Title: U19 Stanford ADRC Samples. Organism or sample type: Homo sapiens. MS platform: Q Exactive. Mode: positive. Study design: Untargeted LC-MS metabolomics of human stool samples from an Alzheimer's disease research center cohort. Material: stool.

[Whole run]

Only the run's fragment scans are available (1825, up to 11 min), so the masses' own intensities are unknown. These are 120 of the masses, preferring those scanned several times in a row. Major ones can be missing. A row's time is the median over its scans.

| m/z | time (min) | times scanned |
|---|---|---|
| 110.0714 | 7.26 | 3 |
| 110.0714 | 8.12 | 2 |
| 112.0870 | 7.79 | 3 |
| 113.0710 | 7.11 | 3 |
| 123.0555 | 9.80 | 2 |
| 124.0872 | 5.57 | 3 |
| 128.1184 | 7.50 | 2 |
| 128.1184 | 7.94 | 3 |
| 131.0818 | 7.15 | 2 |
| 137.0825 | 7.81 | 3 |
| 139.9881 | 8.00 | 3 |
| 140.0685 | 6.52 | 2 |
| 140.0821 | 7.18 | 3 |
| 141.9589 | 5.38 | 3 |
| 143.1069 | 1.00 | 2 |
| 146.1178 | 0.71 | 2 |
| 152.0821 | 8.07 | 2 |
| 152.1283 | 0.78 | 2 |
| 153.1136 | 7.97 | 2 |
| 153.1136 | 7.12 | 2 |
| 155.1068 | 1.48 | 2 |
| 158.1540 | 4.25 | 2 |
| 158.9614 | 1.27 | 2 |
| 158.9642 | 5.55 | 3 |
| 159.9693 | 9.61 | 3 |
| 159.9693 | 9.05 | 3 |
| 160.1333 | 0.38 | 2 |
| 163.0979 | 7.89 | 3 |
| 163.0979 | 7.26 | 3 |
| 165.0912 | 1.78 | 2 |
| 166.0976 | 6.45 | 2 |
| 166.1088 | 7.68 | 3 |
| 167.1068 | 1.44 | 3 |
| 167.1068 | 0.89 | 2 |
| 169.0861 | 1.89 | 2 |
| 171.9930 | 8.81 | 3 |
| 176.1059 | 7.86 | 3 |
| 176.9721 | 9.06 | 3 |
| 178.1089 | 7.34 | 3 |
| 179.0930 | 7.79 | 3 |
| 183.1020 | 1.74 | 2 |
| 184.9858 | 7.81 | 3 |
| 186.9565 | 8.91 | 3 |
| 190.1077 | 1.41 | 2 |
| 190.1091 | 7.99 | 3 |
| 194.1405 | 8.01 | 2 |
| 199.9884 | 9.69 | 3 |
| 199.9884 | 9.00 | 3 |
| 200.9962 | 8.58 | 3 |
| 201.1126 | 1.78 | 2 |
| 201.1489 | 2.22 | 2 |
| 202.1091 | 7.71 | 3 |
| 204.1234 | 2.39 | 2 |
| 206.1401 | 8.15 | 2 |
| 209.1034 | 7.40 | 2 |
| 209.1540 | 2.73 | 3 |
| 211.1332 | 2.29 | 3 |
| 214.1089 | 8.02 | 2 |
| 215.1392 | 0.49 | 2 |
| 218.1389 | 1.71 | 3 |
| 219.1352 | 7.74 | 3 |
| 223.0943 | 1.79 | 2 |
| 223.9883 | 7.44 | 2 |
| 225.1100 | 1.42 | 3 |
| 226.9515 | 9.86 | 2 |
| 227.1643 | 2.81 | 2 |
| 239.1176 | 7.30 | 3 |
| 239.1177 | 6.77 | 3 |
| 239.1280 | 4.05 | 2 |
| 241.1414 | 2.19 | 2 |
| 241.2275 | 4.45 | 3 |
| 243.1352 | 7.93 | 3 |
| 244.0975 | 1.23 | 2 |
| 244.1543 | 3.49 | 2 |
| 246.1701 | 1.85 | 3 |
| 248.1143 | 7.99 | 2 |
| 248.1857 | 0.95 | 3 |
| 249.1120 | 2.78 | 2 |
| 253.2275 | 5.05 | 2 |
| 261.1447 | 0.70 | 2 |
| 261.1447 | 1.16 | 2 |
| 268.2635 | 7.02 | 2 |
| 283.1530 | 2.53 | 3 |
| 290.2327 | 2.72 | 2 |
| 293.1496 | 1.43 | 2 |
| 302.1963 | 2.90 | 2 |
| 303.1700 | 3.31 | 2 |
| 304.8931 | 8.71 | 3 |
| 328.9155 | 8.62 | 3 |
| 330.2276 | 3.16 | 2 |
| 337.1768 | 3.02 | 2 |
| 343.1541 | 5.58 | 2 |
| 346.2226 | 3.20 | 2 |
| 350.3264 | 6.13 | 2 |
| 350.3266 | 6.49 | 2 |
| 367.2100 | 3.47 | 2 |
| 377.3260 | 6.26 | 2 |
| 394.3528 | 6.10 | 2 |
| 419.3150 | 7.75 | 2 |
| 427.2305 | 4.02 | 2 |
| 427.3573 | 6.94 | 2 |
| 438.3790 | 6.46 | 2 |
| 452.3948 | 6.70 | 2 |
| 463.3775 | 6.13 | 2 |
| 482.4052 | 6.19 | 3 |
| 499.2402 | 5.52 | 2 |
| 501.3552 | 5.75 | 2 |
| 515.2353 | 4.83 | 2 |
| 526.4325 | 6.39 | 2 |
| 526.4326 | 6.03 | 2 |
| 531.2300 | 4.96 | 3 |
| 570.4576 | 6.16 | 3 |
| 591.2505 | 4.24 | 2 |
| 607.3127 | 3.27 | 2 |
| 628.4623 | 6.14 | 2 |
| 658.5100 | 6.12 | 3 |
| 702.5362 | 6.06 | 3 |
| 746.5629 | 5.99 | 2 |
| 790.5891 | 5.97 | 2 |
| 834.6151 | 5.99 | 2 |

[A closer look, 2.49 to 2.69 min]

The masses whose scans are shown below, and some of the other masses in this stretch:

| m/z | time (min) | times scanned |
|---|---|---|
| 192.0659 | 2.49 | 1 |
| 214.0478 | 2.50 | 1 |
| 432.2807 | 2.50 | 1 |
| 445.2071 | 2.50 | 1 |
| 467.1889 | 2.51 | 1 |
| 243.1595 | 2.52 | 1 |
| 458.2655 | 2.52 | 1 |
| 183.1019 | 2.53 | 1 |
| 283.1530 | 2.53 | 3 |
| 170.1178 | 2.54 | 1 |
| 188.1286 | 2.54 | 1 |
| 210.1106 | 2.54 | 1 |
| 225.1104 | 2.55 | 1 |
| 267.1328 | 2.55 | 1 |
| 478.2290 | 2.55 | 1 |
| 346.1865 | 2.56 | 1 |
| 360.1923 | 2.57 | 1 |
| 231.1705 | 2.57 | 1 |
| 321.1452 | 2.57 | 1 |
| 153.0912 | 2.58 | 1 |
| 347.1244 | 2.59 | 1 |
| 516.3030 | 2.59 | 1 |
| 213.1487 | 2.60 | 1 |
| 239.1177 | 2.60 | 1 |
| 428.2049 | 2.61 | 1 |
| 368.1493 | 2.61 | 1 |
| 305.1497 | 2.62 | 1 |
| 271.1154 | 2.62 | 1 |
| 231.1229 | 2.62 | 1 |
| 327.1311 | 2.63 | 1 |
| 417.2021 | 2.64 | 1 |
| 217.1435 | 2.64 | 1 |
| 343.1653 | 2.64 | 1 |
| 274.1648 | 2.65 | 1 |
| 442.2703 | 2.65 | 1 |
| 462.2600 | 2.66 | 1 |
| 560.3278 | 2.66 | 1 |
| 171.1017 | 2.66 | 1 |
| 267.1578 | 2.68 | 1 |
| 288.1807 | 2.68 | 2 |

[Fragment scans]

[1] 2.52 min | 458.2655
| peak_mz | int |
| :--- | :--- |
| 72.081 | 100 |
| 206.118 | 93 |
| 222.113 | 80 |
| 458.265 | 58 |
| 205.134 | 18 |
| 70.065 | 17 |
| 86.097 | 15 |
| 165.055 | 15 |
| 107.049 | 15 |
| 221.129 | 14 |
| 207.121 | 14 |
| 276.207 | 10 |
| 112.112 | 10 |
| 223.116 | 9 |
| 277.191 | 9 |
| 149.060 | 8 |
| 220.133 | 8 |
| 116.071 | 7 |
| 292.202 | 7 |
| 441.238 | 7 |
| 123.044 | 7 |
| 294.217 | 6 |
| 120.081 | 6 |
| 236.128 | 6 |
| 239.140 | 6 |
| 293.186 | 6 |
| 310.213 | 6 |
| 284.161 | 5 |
Likely formula C25H35N3O5 ([M+H]+, ion C25H36N3O5+). Class: Phenols.
Possible structures for C25H35N3O5 [M+H]+ (probability):
- NCCCCN(CCCNC(=O)CCc1ccc(O)cc1)C(=O)CCc1ccc(O)c(O)c1 (in silico): 0.10
- NCCCCN(CCCNC(=O)CCc1ccc(O)c(O)c1)C(=O)CCc1ccc(O)cc1 (in silico): 0.06
- something else: 0.84
Assigned peaks:
- 458.265: C25H36N3O5+ precursor
- 441.238: C25H33N2O5+ (loss of NH3)
- 310.213: C16H28N3O3+ (loss of C9H8O2)
- 294.217: C16H28N3O2+ (loss of C9H8O3)
- 293.186: C16H25N2O3+ (loss of C9H11NO2)
- 292.202: C16H26N3O2+ (loss of C9H10O3)
- 284.161: C13H22N3O4+ (loss of C12H14O)
- 277.191: C16H25N2O2+ (loss of C9H11NO3)
- 276.207: C16H26N3O+ (loss of C9H10O4)
- 239.140: C12H19N2O3+
- 236.128: C13H18NO3+
- 222.113: C12H16NO3+
- 221.129: C12H17N2O2+
- 220.133: C13H18NO2+
- 206.118: C12H16NO2+
- 205.134: C12H17N2O+
- 165.055: C9H9O3+
- 149.060: C9H9O2+
- 123.044: C7H7O2+
- 120.081: C8H10N+
- 116.071: C5H10NO2+
- 112.112: C7H14N+
- 107.049: C7H7O+
- 86.097: C5H12N+
- 72.081: C4H10N+
- 70.065: C4H8N+

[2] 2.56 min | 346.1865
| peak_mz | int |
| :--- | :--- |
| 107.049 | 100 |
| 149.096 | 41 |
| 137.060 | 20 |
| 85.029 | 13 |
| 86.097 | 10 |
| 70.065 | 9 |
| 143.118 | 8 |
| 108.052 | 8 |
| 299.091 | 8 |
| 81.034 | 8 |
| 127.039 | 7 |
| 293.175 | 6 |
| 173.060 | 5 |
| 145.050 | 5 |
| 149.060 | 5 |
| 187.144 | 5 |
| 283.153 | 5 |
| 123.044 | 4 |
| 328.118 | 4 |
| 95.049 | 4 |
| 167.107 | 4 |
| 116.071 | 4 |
Composition C16H28NO7+; not identified further.
Assigned peaks:
- 173.060: C11H9O2+
- 167.107: C10H15O2+ (loss of C6H13NO5)
- 149.096: C10H13O+ (loss of C6H15NO6)
- 149.060: C9H9O2+
- 145.050: C6H9O4+
- 137.060: C8H9O2+
- 127.039: C6H7O3+
- 123.044: C7H7O2+
- 107.049: C7H7O+
- 95.049: C6H7O+
- 85.029: C4H5O2+
- 81.034: C5H5O+

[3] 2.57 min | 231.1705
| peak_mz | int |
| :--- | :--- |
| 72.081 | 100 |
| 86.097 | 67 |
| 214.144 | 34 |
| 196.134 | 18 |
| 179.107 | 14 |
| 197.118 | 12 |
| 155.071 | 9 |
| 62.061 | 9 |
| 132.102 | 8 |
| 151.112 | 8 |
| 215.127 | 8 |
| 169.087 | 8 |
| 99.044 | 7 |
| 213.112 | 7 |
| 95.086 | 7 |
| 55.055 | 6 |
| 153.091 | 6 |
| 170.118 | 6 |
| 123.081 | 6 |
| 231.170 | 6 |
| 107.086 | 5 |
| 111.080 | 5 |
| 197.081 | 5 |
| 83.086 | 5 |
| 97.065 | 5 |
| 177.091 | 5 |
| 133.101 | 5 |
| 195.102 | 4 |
Likely formula C11H22N2O3 ([M+H]+, ion C11H23N2O3+). Class: Carboxylic acids and derivatives.
Possible structures for C11H22N2O3 [M+H]+ (probability):
- Valylleucine, CC(C)CC(NC(=O)C(N)C(C)C)C(=O)O: 0.17
- ValylIsoleucine, CCC(C)C(NC(=O)C(N)C(C)C)C(=O)O: 0.11
- something else: 0.72
Assigned peaks:
- 231.170: C11H23N2O3+ precursor
- 214.144: C11H20NO3+ (loss of NH3)
- 196.134: C11H18NO2+ (loss of H2O + NH3)
- 170.118: C9H16NO2+ (loss of C2H7NO)
- 153.091: C9H13O2+
- 151.112: C10H15O+
- 133.101: C10H13+
- 132.102: C6H14NO2+ (loss of C5H9NO)
- 123.081: C8H11O+
- 111.080: C7H11O+ (loss of C4H12N2O2)
- 107.086: C8H11+
- 99.044: C5H7O2+ (loss of C6H16N2O)
- 97.065: C6H9O+ (loss of C5H14N2O2)
- 95.086: C7H11+ (loss of C4H12N2O3)
- 86.097: C5H12N+ (loss of C6H11NO3)
- 83.086: C6H11+ (loss of C5H12N2O3)
- 72.081: C4H10N+ (loss of C7H13NO3)
- 62.061: C2H8NO+ (loss of C9H15NO2)
- 55.055: C4H7+ (loss of C7H16N2O3)

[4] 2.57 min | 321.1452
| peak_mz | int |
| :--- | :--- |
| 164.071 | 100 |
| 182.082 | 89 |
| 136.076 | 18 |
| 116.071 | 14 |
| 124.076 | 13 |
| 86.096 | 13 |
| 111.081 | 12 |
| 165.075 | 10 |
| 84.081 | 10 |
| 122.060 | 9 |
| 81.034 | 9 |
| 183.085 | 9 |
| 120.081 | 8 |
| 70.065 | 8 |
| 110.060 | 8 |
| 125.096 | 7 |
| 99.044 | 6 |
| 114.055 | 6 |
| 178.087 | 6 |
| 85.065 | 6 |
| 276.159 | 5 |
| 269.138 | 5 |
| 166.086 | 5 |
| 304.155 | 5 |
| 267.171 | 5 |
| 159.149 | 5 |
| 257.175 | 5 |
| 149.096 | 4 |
Likely formula C16H17NO5 ([M+NH4]+, ion C16H21N2O5+). A better scan would help confirm this.
Assigned peaks:
- 182.082: C9H12NO3+ (loss of C7H9NO2)
- 178.087: C10H12NO2+ (loss of C6H9NO3)
- 166.086: C9H12NO2+ (loss of C7H9NO3)
- 164.071: C9H10NO2+ (loss of C7H11NO3)
- 149.096: C10H13O+ (loss of C6H8N2O4)
- 136.076: C8H10NO+ (loss of C8H11NO4)
- 125.096: C8H13O+ (loss of C8H8N2O4)
- 124.076: C7H10NO+ (loss of C9H11NO4)
- 122.060: C7H8NO+ (loss of C9H13NO4)
- 120.081: C8H10N+
- 116.071: C5H10NO2+
- 114.055: C5H8NO2+
- 111.081: C7H11O+
- 110.060: C6H8NO+
- 99.044: C5H7O2+
- 86.096: C5H12N+
- 85.065: C5H9O+
- 84.081: C5H10N+
- 81.034: C5H5O+
- 70.065: C4H8N+

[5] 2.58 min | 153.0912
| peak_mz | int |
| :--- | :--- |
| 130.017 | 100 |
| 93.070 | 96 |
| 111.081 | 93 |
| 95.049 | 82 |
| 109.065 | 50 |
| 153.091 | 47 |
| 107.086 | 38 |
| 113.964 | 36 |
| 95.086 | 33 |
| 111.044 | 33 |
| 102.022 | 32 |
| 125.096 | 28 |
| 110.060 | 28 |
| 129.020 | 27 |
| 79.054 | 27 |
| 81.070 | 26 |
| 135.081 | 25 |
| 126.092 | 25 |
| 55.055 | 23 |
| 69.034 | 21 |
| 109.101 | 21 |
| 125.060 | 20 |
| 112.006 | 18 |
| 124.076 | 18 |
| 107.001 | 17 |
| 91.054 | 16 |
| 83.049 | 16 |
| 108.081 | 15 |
Likely formula C9H12O2 ([M+H]+, ion C9H13O2+).
Assigned peaks:
- 153.091: C9H13O2+ precursor
- 135.081: C9H11O+ (loss of H2O)
- 125.096: C8H13O+ (loss of CO)
- 125.060: C7H9O2+ (loss of C2H4)
- 111.081: C7H11O+ (loss of C2H2O)
- 111.044: C6H7O2+ (loss of C3H6)
- 109.101: C8H13+ (loss of CO2)
- 109.065: C7H9O+ (loss of C2H4O)
- 107.086: C8H11+ (loss of CH2O2)
- 95.086: C7H11+ (loss of C2H2O2)
- 95.049: C6H7O+ (loss of C3H6O)
- 93.070: C7H9+ (loss of C2H4O2)
- 91.054: C7H7+ (loss of C2H6O2)
- 83.049: C5H7O+ (loss of C4H6O)
- 81.070: C6H9+ (loss of C3H4O2)
- 79.054: C6H7+ (loss of C3H6O2)
- 69.034: C4H5O+ (loss of C5H8O)
- 55.055: C4H7+ (loss of C5H6O2)

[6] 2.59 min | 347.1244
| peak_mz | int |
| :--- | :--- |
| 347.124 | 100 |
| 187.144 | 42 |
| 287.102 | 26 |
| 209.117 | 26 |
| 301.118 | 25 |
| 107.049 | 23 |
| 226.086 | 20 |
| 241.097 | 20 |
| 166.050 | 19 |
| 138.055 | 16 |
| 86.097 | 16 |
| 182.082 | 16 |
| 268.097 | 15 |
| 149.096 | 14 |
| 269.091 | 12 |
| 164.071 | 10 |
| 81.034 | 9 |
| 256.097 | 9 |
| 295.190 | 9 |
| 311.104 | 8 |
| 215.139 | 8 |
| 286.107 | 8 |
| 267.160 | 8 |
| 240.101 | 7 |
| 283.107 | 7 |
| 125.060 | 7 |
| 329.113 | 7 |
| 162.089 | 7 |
Likely formula C17H18N2O6 ([M+H]+, ion C17H19N2O6+). A better scan would help confirm this.
Assigned peaks:
- 347.124: C17H19N2O6+ precursor
- 329.113: C17H17N2O5+ (loss of H2O)
- 311.104: C17H15N2O4+ (loss of 2 H2O)
- 301.118: C16H17N2O4+ (loss of CH2O2)
- 287.102: C15H15N2O4+ (loss of C2H4O2)
- 286.107: C16H16NO4+ (loss of CH3NO2)
- 283.107: C16H15N2O3+ (loss of CH2O2 + H2O)
- 269.091: C12H15NO6+•
- 268.097: C16H14NO3+ (loss of CH5NO3)
- 256.097: C15H14NO3+ (loss of C2H5NO3)
- 241.097: C14H13N2O2+ (loss of C3H6O4)
- 240.101: C15H14NO2+ (loss of C2H5NO4)
- 226.086: C14H12NO2+ (loss of C3H7NO4)
- 182.082: C9H12NO3+ (loss of C8H7NO3)
- 166.050: C8H8NO3+ (loss of C9H11NO3)
- 164.071: C9H10NO2+ (loss of C8H9NO4)
- 149.096: C10H13O+ (loss of C7H6N2O5)
- 138.055: C7H8NO2+
- 125.060: C7H9O2+
- 107.049: C7H7O+
- 86.097: C5H12N+
- 81.034: C5H5O+

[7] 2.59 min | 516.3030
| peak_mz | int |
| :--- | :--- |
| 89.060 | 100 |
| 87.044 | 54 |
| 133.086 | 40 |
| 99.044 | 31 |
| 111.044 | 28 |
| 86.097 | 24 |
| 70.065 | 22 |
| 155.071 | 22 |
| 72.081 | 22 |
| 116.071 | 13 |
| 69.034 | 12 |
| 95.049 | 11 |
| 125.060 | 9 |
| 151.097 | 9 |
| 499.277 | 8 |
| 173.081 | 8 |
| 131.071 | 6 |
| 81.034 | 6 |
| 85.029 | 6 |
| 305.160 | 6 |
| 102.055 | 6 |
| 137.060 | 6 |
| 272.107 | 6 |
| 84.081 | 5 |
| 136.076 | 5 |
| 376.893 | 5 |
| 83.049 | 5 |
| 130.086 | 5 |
Tentative composition C22H46NO12+.
Assigned peaks:
- 499.277: C22H43O12+ (loss of NH3)
- 173.081: C8H13O4+
- 155.071: C8H11O3+
- 151.097: C6H15O4+
- 137.060: C8H9O2+
- 133.086: C6H13O3+
- 131.071: C6H11O3+
- 125.060: C7H9O2+
- 111.044: C6H7O2+
- 99.044: C5H7O2+
- 95.049: C6H7O+
- 89.060: C4H9O2+
- 87.044: C4H7O2+
- 85.029: C4H5O2+
- 83.049: C5H7O+
- 81.034: C5H5O+
- 69.034: C4H5O+

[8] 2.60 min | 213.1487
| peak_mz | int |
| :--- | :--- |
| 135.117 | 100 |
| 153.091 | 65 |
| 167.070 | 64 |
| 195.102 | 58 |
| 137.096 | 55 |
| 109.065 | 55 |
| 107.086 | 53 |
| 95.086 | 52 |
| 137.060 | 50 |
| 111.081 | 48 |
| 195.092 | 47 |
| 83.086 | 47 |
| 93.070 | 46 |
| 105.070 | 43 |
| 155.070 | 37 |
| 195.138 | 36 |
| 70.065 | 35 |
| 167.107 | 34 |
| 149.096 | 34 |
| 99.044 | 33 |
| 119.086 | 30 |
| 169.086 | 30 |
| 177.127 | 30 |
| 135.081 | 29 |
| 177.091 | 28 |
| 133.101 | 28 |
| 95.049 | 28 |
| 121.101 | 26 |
Losses from the precursor: H2O to 195.138, 2 H2O to 177.127, C2H6O to 167.107. Fragments with one fitting formula: 155.070 C8H11O3+, 137.096 C9H13O+, 135.117 C10H15+, 121.101 C9H13+, 111.081 C7H11O+, 109.065 C7H9O+, 107.086 C8H11+, 99.044 C5H7O2+, 95.086 C7H11+, 95.049 C6H7O+, 93.070 C7H9+, 83.086 C6H11+.

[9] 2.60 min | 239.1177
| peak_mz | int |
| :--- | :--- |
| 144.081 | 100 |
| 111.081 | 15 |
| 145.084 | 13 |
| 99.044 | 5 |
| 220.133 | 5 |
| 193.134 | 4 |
Tentative composition C15H15N2O+. The call may need more than this one scan.
Assigned peaks:
- 144.081: C10H10N+ (loss of C5H5NO)
- 111.081: C7H11O+ (loss of C8H4N2)

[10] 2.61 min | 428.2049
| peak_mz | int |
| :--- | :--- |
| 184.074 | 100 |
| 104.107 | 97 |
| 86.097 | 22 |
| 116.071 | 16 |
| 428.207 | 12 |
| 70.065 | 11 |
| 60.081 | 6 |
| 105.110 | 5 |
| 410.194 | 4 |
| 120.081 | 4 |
Probably LPC 9:1;O2, C17H34NO9P, as [M+H]+.
Assigned peaks:
- 428.207: C17H35NO9P+ precursor
- 410.194: C17H33NO8P+ (loss of H2O)
- 184.074: C5H15NO4P+
- 120.081: C8H10N+
- 116.071: C5H10NO2+
- 104.107: C5H14NO+
- 86.097: C5H12N+
- 70.065: C4H8N+
- 60.081: C3H10N+

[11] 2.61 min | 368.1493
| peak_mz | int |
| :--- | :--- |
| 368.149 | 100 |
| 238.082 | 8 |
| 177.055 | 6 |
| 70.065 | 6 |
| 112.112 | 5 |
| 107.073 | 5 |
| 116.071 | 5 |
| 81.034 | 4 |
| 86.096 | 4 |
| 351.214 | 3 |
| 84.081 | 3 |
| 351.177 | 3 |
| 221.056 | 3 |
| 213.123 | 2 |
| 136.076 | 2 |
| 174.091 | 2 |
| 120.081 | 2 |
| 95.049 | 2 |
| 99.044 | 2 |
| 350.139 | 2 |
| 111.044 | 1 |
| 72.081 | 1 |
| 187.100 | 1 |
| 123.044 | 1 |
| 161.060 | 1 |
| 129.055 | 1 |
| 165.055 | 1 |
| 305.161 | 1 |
Losses from the precursor: H2O to 350.139. Tentative formulas, best first: C13H26N3O7S+, score 0.59. If right, neutral C13H25N3O7S, [M+H]+. Under C13H26N3O7S+: fragment formulas: 350.139 C13H24N3O6S+, 238.082 C10H12N3O4+, 221.056 C10H9N2O4+, 213.123 C10H17N2O3+, 177.055 C10H9O3+, 174.091 C11H12NO+, 165.055 C9H9O3+, 161.060 C10H9O2+, 136.076 C8H10NO+, 129.055 C6H9O3+, 123.044 C7H7O2+, 120.081 C8H10N+, 116.071 C5H10NO2+, 112.112 C7H14N+, 111.044 C6H7O2+, 99.044 C5H7O2+, 95.049 C6H7O+, 86.096 C5H12N+, 84.081 C5H10N+, 81.034 C5H5O+, 72.081 C4H10N+, 70.065 C4H8N+.

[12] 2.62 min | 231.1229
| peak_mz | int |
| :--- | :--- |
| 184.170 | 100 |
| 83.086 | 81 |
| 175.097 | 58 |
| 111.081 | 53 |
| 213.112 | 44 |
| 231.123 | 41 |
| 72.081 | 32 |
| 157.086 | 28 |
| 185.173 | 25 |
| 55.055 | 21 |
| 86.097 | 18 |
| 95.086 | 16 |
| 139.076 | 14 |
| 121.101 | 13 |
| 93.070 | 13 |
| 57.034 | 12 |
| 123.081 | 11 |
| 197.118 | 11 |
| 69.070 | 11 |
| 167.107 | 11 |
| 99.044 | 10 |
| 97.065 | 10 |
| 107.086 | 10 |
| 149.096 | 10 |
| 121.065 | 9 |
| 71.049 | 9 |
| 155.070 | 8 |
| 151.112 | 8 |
Losses from the precursor: H2O to 213.112, CH2O2 + H2O to 167.107, C6H10O5 to 69.070. Fragments with one fitting formula: 157.086 C8H13O3+, 151.112 C10H15O+, 139.076 C8H11O2+, 123.081 C8H11O+, 121.101 C9H13+, 111.081 C7H11O+, 107.086 C8H11+, 99.044 C5H7O2+, 97.065 C6H9O+, 95.086 C7H11+, 93.070 C7H9+, 86.097 C5H12N+, 83.086 C6H11+, 72.081 C4H10N+, 71.049 C4H7O+, 69.070 C5H9+, 57.034 C3H5O+, 55.055 C4H7+. Often a marker: 86.097 (leucine or isoleucine immonium); isomers are possible.

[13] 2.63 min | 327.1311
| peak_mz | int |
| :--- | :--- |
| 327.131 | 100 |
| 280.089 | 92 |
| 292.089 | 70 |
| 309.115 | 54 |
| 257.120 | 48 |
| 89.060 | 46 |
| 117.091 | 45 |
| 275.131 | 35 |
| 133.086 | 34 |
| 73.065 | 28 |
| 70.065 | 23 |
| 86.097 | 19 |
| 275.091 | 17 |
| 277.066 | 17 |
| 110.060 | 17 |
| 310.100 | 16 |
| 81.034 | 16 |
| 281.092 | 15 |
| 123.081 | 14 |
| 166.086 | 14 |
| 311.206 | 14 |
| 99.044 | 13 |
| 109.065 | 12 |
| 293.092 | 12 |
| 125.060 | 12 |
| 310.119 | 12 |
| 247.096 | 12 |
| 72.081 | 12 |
Composition C16H20N2NaO4+; not identified further. This ion alone may not settle the call.

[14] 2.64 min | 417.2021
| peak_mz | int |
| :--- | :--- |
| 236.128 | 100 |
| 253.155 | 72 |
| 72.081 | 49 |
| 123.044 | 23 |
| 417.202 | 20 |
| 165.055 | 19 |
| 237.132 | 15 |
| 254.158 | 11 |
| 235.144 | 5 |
Likely formula C22H28N2O6 ([M+H]+, ion C22H29N2O6+). Class: Phenols.
Possible structures for C22H28N2O6 [M+H]+ (probability):
- O=C(CCc1ccc(O)c(O)c1)NCCCCNC(=O)CCc1ccc(O)c(O)c1 (in silico): 0.20
- O=C(CCc1ccc(O)cc1O)NCCCCNC(=O)CCc1ccc(O)cc1O: 0.04
- something else: 0.76
Assigned peaks:
- 417.202: C22H29N2O6+ precursor
- 253.155: C13H21N2O3+ (loss of C9H8O3)
- 236.128: C13H18NO3+ (loss of C9H11NO3)
- 235.144: C13H19N2O2+ (loss of C9H10O4)
- 165.055: C9H9O3+
- 123.044: C7H7O2+
- 72.081: C4H10N+

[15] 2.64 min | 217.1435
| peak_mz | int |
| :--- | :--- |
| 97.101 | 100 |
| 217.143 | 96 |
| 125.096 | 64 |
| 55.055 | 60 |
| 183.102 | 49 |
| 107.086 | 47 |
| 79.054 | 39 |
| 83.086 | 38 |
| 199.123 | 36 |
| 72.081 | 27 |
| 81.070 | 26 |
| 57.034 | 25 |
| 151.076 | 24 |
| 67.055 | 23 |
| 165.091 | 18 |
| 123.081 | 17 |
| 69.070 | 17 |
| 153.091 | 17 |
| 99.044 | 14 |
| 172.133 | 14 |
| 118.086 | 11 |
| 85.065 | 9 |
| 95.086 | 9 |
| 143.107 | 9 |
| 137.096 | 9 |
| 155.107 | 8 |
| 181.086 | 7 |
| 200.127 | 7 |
A weak lead: MG 8:0;O, C11H22O5, [M+H-H2O]+.
Assigned peaks:
- 217.143: C11H21O4+ precursor
- 183.102: C10H15O3+
- 165.091: C10H13O2+
- 155.107: C9H15O2+ (loss of C2H6O2)
- 153.091: C9H13O2+
- 151.076: C9H11O2+
- 143.107: C8H15O2+ (loss of C3H6O2)
- 137.096: C9H13O+
- 125.096: C8H13O+ (loss of C3H8O3)
- 123.081: C8H11O+
- 107.086: C8H11+
- 99.044: C5H7O2+ (loss of C6H14O2)
- 97.101: C7H13+ (loss of C4H8O4)
- 95.086: C7H11+ (loss of C4H10O4)
- 85.065: C5H9O+ (loss of C6H12O3)
- 83.086: C6H11+ (loss of C5H10O4)
- 81.070: C6H9+ (loss of C5H12O4)
- 79.054: C6H7+
- 69.070: C5H9+ (loss of C6H12O4)
- 67.055: C5H7+ (loss of C6H14O4)
- 57.034: C3H5O+ (loss of C8H16O3)
- 55.055: C4H7+ (loss of C7H14O4)

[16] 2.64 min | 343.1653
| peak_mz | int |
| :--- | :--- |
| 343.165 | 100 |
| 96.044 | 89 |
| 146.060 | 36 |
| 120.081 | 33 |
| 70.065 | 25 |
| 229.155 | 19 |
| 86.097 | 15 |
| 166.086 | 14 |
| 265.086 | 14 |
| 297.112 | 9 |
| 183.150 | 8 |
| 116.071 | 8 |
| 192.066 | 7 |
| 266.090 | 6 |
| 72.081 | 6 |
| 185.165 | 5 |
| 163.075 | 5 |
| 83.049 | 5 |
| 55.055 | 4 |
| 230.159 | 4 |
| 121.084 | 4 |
Likely formula C19H22N2O4 ([M+H]+, ion C19H23N2O4+). Class: Carboxylic acids and derivatives. A better scan would help confirm this.
Assigned peaks:
- 343.165: C19H23N2O4+ precursor
- 297.112: C18H17O4+ (loss of CH6N2)
- 265.086: C17H13O3+
- 192.066: C10H10NO3+ (loss of C9H13NO)
- 166.086: C9H12NO2+ (loss of C10H11NO2)
- 163.075: C10H11O2+ (loss of C9H12N2O2)
- 146.060: C9H8NO+ (loss of C10H15NO3)
- 120.081: C8H10N+
- 116.071: C5H10NO2+
- 96.044: C5H6NO+
- 86.097: C5H12N+
- 83.049: C5H7O+
- 72.081: C4H10N+
- 70.065: C4H8N+
- 55.055: C4H7+

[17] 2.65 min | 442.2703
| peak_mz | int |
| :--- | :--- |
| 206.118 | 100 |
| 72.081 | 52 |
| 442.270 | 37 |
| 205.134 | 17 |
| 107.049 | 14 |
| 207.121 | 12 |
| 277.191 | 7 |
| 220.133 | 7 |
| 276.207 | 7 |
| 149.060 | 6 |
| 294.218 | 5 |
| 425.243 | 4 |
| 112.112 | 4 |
Likely formula C25H35N3O4 ([M+H]+, ion C25H36N3O4+).
Possible structures for C25H35N3O4 [M+H]+ (probability):
- NCCCCN(CCCNC(=O)CCc1ccc(O)cc1)C(=O)CCc1ccc(O)cc1 (in silico): 0.17
- O=C(CCc1ccc(O)cc1)NCCCCNCCCNC(=O)CCc1ccc(O)cc1 (in silico): 0.03
- something else: 0.80
Assigned peaks:
- 442.270: C25H36N3O4+ precursor
- 425.243: C25H33N2O4+ (loss of NH3)
- 294.218: C16H28N3O2+ (loss of C9H8O2)
- 277.191: C16H25N2O2+ (loss of C9H11NO2)
- 276.207: C16H26N3O+ (loss of C9H10O3)
- 220.133: C13H18NO2+
- 206.118: C12H16NO2+
- 205.134: C12H17N2O+
- 149.060: C9H9O2+
- 112.112: C7H14N+
- 107.049: C7H7O+
- 72.081: C4H10N+

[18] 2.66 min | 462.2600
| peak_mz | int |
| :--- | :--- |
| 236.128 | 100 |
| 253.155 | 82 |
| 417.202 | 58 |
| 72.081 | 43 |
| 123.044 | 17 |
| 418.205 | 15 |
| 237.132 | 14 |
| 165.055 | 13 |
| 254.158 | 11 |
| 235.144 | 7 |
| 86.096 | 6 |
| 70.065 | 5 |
Tentative composition C24H36N3O6+.
Assigned peaks:
- 417.202: C22H29N2O6+ (loss of C2H7N)
- 253.155: C13H21N2O3+
- 236.128: C13H18NO3+
- 235.144: C13H19N2O2+
- 165.055: C9H9O3+
- 123.044: C7H7O2+
- 86.096: C5H12N+
- 72.081: C4H10N+
- 70.065: C4H8N+

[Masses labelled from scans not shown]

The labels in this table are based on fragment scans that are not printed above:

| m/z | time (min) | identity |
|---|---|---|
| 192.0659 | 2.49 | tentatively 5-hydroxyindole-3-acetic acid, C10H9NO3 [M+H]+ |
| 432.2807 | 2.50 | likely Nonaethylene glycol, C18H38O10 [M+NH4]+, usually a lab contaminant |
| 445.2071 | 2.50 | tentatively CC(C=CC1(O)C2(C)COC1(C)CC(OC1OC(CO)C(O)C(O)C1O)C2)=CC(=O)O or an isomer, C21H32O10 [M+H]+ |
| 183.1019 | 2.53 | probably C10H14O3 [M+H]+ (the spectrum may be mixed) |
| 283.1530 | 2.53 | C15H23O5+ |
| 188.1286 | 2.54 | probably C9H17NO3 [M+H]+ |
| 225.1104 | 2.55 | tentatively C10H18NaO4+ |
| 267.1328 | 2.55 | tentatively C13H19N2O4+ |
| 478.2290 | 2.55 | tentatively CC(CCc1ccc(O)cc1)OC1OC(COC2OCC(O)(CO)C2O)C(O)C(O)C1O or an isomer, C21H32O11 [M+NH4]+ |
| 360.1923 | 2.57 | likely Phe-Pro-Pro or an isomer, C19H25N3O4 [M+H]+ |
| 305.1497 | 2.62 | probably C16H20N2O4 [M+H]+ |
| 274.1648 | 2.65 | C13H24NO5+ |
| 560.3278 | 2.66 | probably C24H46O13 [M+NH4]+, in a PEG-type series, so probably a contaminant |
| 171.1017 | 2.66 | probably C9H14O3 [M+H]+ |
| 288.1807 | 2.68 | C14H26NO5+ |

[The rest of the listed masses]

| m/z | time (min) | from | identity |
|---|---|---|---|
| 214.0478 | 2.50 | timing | probably [M+Na]+ of the molecule that gives 192.0659 (tentatively 5-hydroxyindole-3-acetic acid) |
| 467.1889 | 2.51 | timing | probably [M+Na]+ of the molecule that gives 445.2071 (C21H32O10) |
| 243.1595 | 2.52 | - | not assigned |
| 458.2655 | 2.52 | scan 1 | probably C25H35N3O5 [M+H]+ |
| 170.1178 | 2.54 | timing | probably [M+H-H2O]+ of the molecule that gives 188.1286 (C9H17NO3) |
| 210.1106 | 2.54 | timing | probably [M+Na]+ of the molecule that gives 188.1286 (C9H17NO3) |
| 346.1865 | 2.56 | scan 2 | C16H28NO7+ |
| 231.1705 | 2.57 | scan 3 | probably C11H22N2O3 [M+H]+ |
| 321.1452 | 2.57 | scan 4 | probably C16H17NO5 [M+NH4]+ |
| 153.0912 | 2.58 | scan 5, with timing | probably [M+H-H2O]+ of the molecule that gives 171.1017 (C9H14O3) |
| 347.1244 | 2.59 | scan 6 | probably C17H18N2O6 [M+H]+ |
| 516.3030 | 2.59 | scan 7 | tentatively C22H46NO12+, in a PEG-type series, so probably a contaminant |
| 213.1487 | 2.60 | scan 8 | not assigned |
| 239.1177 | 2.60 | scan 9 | tentatively C15H15N2O+ |
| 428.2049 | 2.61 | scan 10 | likely LPC 9:1;O2, C17H34NO9P [M+H]+ |
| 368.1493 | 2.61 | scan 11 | not assigned |
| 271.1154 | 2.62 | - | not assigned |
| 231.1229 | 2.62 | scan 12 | not assigned |
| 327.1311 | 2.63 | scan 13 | probably C16H20N2NaO4+ |
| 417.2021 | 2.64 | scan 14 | probably C22H28N2O6 [M+H]+ |
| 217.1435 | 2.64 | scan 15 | tentatively MG 8:0;O, C11H22O5 [M+H-H2O]+ |
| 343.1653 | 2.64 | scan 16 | probably C19H22N2O4 [M+H]+ |
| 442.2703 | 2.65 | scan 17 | probably C25H35N3O4 [M+H]+ |
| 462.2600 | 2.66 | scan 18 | tentatively C24H36N3O6+ |
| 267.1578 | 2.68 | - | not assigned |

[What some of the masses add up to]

- At 2.49 min, 2 masses probably come from one molecule, tentatively 5-hydroxyindole-3-acetic acid (C10H9NO3): 192.0659 [M+H]+ and 214.0478 [M+Na]+.
- At 2.50 min, 2 masses probably come from one molecule, tentatively CC(C=CC1(O)C2(C)COC1(C)CC(OC1OC(CO)C(O)C(O)C1O)C2)=CC(=O)O or an isomer (C21H32O10): 445.2071 [M+H]+ and 467.1889 [M+Na]+.
- At 2.54 min, 3 masses probably come from one molecule, C9H17NO3: 188.1286 [M+H]+, 210.1106 [M+Na]+ and 170.1178 [M+H-H2O]+.
- At 2.66 min, 2 masses probably come from one molecule, C9H14O3: 171.1017 [M+H]+ and 153.0912 [M+H-H2O]+.